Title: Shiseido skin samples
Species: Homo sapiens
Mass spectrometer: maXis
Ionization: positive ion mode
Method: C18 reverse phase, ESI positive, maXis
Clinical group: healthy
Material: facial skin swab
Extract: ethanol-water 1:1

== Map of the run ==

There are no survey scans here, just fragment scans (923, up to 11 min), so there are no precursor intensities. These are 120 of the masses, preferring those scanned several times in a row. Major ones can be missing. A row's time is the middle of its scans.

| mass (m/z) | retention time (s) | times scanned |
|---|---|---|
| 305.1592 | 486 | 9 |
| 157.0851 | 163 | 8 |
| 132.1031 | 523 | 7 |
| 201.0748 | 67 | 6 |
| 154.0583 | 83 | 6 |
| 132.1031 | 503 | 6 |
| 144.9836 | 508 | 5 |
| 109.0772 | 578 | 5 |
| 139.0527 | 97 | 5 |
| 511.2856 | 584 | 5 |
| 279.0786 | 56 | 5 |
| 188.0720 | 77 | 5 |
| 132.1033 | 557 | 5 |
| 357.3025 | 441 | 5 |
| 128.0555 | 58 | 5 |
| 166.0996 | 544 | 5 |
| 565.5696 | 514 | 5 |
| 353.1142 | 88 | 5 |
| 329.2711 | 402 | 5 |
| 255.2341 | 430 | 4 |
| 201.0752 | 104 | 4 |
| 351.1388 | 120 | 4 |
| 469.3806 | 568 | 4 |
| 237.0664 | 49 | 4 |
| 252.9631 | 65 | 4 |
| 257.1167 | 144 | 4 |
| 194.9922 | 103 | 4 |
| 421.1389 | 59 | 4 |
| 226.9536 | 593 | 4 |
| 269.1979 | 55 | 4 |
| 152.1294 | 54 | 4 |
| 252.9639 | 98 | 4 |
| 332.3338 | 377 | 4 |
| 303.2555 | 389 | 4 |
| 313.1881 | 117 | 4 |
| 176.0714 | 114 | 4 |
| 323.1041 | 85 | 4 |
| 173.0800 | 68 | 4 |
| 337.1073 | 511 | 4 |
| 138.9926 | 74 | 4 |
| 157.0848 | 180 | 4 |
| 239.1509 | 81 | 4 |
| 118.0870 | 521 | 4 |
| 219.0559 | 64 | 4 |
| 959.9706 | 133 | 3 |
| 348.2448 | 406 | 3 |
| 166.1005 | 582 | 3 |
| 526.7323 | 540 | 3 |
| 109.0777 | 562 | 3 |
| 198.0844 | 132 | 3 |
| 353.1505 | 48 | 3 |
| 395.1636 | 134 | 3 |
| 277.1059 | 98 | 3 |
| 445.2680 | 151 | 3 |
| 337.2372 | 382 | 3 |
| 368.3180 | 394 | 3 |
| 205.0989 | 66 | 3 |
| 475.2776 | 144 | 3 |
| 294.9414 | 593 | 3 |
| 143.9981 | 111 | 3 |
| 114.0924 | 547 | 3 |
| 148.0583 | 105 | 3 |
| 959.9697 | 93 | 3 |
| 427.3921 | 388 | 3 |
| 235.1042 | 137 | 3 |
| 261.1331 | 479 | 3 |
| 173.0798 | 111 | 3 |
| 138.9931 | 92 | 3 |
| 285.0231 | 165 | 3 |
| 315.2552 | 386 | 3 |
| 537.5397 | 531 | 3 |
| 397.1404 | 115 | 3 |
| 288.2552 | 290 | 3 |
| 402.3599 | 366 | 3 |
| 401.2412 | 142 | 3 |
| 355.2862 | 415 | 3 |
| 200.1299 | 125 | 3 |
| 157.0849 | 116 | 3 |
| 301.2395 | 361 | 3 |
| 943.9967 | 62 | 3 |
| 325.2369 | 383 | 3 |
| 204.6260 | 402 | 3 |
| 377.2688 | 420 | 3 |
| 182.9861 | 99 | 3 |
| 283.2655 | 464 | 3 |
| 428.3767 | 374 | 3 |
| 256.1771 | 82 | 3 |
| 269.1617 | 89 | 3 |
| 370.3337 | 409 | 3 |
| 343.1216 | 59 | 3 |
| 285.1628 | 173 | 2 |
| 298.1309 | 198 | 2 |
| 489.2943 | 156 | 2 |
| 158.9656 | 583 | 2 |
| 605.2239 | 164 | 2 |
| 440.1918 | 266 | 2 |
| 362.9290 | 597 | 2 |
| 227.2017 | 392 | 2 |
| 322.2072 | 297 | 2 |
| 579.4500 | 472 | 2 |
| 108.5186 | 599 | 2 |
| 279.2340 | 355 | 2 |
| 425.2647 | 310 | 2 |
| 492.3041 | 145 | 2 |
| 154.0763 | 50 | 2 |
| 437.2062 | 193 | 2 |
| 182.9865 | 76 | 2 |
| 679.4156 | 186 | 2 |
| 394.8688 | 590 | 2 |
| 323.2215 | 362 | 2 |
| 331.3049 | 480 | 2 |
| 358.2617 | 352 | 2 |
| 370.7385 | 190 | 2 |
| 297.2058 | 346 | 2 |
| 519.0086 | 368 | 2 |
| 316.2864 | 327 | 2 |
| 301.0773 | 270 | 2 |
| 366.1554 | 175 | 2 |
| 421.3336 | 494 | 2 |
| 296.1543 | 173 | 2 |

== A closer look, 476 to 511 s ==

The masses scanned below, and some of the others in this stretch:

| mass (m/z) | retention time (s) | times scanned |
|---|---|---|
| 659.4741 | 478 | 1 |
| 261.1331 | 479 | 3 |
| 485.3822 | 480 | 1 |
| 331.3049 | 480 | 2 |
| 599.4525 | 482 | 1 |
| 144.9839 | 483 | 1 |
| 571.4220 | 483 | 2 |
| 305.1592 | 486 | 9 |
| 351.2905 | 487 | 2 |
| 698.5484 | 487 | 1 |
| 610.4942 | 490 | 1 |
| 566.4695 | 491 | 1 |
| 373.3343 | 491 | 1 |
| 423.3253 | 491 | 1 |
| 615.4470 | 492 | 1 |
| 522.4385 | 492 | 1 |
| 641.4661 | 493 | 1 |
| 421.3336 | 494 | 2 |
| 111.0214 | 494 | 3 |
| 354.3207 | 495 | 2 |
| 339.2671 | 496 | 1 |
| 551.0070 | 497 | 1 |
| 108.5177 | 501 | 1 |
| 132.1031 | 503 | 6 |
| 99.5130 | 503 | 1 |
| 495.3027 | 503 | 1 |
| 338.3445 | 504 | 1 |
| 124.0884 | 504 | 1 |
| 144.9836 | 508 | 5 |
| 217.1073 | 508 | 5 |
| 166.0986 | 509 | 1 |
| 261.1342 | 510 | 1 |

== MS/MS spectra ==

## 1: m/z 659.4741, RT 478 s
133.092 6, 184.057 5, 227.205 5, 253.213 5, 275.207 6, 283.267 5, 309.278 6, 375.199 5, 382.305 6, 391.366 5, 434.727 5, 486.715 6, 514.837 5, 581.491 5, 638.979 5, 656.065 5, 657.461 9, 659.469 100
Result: Best ion formula, uncertain: C34H68NaO10+. This ion alone may not settle the call.

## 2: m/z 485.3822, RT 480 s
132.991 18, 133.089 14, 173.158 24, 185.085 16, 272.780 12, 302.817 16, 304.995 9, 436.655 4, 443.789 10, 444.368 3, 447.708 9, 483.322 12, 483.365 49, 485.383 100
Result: Ion formula C26H54NaO6+; adduct and structure open. This ion alone may not settle the call.

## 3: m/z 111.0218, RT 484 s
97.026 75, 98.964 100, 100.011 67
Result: Best ion formula, uncertain: C2H8O3P+. A better scan would help confirm this.

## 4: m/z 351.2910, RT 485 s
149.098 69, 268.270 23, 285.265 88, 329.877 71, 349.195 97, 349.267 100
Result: Best ion formula, uncertain: C20H40NaO3+. This ion alone may not settle the call.

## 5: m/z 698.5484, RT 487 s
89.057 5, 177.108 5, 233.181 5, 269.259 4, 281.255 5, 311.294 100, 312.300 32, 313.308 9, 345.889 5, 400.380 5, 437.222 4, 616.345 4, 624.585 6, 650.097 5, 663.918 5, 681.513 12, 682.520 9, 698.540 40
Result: [M+NH4]+ of C36H72O11; a weak lead is CCCCCCCCCCCCCCCCCC(=O)OCCOCCOCCOCCOCCOCCOCCOCCOCCO or something close to it. Class: Fatty Acyls.
Assigned peaks: 311.294 C20H39O2+; 313.308 C20H41O2+; 400.380 C24H50NO3+; 681.513 C36H73O11+; 698.540 C36H76NO11+ (precursor)

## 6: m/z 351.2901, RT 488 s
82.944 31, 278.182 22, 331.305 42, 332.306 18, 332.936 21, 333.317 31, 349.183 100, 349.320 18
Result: Best ion formula, uncertain: C20H40NaO3+. This ion alone may not settle the call. Much of the strong signal is not assigned to this ion.

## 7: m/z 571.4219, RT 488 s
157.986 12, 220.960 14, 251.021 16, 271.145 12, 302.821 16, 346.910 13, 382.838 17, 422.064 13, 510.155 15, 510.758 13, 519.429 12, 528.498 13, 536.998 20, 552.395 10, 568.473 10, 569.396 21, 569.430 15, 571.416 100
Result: Best ion formula, uncertain: C30H60NaO8+. This ion alone may not settle the call.

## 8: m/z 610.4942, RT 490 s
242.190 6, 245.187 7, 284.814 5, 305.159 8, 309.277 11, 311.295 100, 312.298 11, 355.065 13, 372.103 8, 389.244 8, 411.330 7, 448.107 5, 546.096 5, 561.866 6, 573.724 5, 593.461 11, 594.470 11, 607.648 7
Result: Best ion formula, uncertain: C32H68NO9+. This ion alone may not settle the call.
Assigned peaks: 242.190 C17H24N+; 305.159 C14H25O7+; 309.277 C20H37O2+; 311.295 C20H39O2+; 593.461 C32H65O9+

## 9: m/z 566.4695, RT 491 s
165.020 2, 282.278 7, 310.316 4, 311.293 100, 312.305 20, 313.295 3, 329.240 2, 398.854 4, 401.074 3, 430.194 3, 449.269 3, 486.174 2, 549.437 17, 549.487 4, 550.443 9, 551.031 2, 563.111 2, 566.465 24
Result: [M+NH4]+ of C30H60O8; a weak lead is CCCCCCCCCCCCCCCCCC(=O)OCCOCCOCCOCCOCCOCCO or something close to it. Class: Fatty Acyls. A better scan would help confirm this.
Assigned peaks: 282.278 C18H36NO+; 311.293 C20H39O2+; 549.437 C30H61O8+; 566.465 C30H64NO8+ (precursor)

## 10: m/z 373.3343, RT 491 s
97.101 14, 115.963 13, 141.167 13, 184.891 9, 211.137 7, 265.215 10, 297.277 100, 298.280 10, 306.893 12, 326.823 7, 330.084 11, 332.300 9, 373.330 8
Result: Best ion formula, uncertain: C22H45O4+. A better scan would help confirm this.
Assigned peaks: 97.101 C7H13+; 297.277 C19H37O2+; 373.330 C22H45O4+ (precursor)

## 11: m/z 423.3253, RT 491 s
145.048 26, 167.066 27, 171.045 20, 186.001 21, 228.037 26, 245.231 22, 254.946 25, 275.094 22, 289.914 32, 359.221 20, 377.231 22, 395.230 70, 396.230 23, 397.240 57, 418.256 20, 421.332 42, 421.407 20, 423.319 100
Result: Best ion formula, uncertain: C27H44NaO2+. This ion alone may not settle the call. Much of the strong signal is not assigned to this ion.

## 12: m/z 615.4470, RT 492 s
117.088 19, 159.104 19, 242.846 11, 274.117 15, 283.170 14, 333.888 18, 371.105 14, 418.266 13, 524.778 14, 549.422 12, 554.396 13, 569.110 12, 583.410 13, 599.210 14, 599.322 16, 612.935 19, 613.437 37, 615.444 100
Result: Ion formula C32H64NaO9+; adduct and structure open. This ion alone may not settle the call. Much of the strong signal is not assigned to this ion.

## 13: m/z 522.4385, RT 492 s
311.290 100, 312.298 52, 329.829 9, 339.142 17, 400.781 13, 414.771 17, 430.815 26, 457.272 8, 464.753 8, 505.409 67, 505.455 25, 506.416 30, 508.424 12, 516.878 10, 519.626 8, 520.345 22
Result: Ion formula C28H60NO7+; adduct and structure open. A better scan would help confirm this.

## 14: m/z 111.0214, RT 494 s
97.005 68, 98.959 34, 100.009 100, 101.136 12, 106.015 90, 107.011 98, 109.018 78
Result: Best ion formula, uncertain: C2H8O3P+. A better scan would help confirm this.

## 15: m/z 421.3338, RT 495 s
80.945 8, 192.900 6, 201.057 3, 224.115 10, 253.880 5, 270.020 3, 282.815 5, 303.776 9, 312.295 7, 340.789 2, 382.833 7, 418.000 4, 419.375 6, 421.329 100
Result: Best ion formula, uncertain: C24H46NaO4+. This ion alone may not settle the call.

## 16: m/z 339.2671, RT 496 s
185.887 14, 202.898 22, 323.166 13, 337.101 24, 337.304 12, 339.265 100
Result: Best ion formula, uncertain: C22H36NaO+. This ion alone may not settle the call.

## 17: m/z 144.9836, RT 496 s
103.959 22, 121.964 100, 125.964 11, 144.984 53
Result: Ion formula C5H2N2NaS+; adduct and structure open. A better scan would help confirm this. Much of the strong signal is not assigned to this ion.

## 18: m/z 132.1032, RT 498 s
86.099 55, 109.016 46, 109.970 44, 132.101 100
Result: Best ion formula, uncertain: C6H14NO2+.

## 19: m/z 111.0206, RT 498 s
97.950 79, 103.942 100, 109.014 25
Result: Best ion formula, uncertain: C2H8O3P+.

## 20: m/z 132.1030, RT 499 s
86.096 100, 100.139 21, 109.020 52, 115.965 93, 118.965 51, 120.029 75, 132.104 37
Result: C6H14NO2+; most likely C6H13NO2 as [M+H]+. No structure assigned. Much of the strong signal is not assigned to this ion.

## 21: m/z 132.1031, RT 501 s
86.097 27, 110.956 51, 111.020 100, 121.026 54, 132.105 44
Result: Best ion formula, uncertain: C6H14NO2+. Much of the strong signal is not assigned to this ion.

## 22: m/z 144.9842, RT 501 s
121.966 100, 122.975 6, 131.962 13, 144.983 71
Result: Best ion formula, uncertain: C5H2N2NaS+. A better scan would help confirm this. Much of the strong signal is not assigned to this ion.

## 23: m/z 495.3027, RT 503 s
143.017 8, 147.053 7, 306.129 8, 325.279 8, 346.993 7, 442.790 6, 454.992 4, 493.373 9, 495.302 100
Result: Ion formula C29H45NaO3P+; adduct and structure open. This ion alone may not settle the call.

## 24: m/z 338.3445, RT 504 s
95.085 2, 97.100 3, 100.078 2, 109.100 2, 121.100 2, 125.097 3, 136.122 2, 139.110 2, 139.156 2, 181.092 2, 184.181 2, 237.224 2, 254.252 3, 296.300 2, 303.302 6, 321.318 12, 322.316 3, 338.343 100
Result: Best ion formula, uncertain: C22H44NO+.
Assigned peaks: 95.085 C7H11+; 97.100 C7H13+; 109.100 C8H13+; 121.100 C9H13+; 125.097 C8H13O+; 139.110 C9H15O+; 237.224 C16H29O+; 303.302 C22H39+; 321.318 C22H41O+; 338.343 C22H44NO+ (precursor)

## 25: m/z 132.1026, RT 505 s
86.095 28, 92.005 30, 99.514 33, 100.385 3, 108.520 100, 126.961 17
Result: C6H14NO2+; most likely C6H13NO2 as [M+H]+. No structure assigned. Much of the strong signal is not assigned to this ion.

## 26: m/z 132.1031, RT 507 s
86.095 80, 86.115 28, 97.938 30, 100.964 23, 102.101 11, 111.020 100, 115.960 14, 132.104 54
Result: Not annotated.

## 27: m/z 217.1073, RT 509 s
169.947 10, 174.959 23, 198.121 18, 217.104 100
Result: Likely inorganic or metal-containing ion. A better scan would help confirm this.

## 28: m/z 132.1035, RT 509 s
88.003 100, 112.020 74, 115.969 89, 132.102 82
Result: Best ion formula, uncertain: C6H14NO2+. A better scan would help confirm this. Much of the strong signal is not assigned to this ion.

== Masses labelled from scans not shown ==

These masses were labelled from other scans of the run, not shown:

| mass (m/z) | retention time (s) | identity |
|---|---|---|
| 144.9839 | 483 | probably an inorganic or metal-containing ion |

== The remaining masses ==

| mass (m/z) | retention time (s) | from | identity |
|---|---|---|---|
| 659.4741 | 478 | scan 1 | tentatively C34H68NaO10+ |
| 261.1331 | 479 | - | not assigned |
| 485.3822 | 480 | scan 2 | probably C26H54NaO6+ |
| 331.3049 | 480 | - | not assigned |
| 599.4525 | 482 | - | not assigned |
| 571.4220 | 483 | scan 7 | tentatively C30H60NaO8+ |
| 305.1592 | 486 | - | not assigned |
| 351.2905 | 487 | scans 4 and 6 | tentatively C20H40NaO3+ |
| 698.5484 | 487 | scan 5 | tentatively CCCCCCCCCCCCCCCCCC(=O)OCCOCCOCCOCCOCCOCCOCCOCCOCCO or an isomer, C36H72O11 [M+NH4]+, usually a lab contaminant |
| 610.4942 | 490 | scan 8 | tentatively C32H68NO9+ |
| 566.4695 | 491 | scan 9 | tentatively CCCCCCCCCCCCCCCCCC(=O)OCCOCCOCCOCCOCCOCCO or an isomer, C30H60O8 [M+NH4]+, usually a lab contaminant |
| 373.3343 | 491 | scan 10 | tentatively C22H45O4+ |
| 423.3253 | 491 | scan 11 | tentatively C27H44NaO2+ (the spectrum may be mixed) |
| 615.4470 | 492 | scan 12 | probably C32H64NaO9+ (the spectrum may be mixed) |
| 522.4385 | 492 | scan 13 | probably C28H60NO7+ |
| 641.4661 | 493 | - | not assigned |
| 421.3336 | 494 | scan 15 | tentatively C24H46NaO4+ |
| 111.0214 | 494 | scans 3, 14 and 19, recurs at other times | tentatively C2H8O3P+ (perhaps background, or a peak's tail) |
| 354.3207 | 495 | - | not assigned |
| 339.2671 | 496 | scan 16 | tentatively C22H36NaO+ |
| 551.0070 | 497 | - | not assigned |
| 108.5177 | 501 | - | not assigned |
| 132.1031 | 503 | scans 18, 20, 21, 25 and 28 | probably C6H13NO2 [M+H]+ (the spectrum may be mixed) |
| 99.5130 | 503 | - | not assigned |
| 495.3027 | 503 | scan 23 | probably C29H45NaO3P+ |
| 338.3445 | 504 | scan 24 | tentatively C22H44NO+ |
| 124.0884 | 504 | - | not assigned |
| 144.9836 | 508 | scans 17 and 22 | probably C5H2N2NaS+ (the spectrum may be mixed) |
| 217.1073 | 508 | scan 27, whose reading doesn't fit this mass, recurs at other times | not assigned (perhaps background, or a peak's tail) |
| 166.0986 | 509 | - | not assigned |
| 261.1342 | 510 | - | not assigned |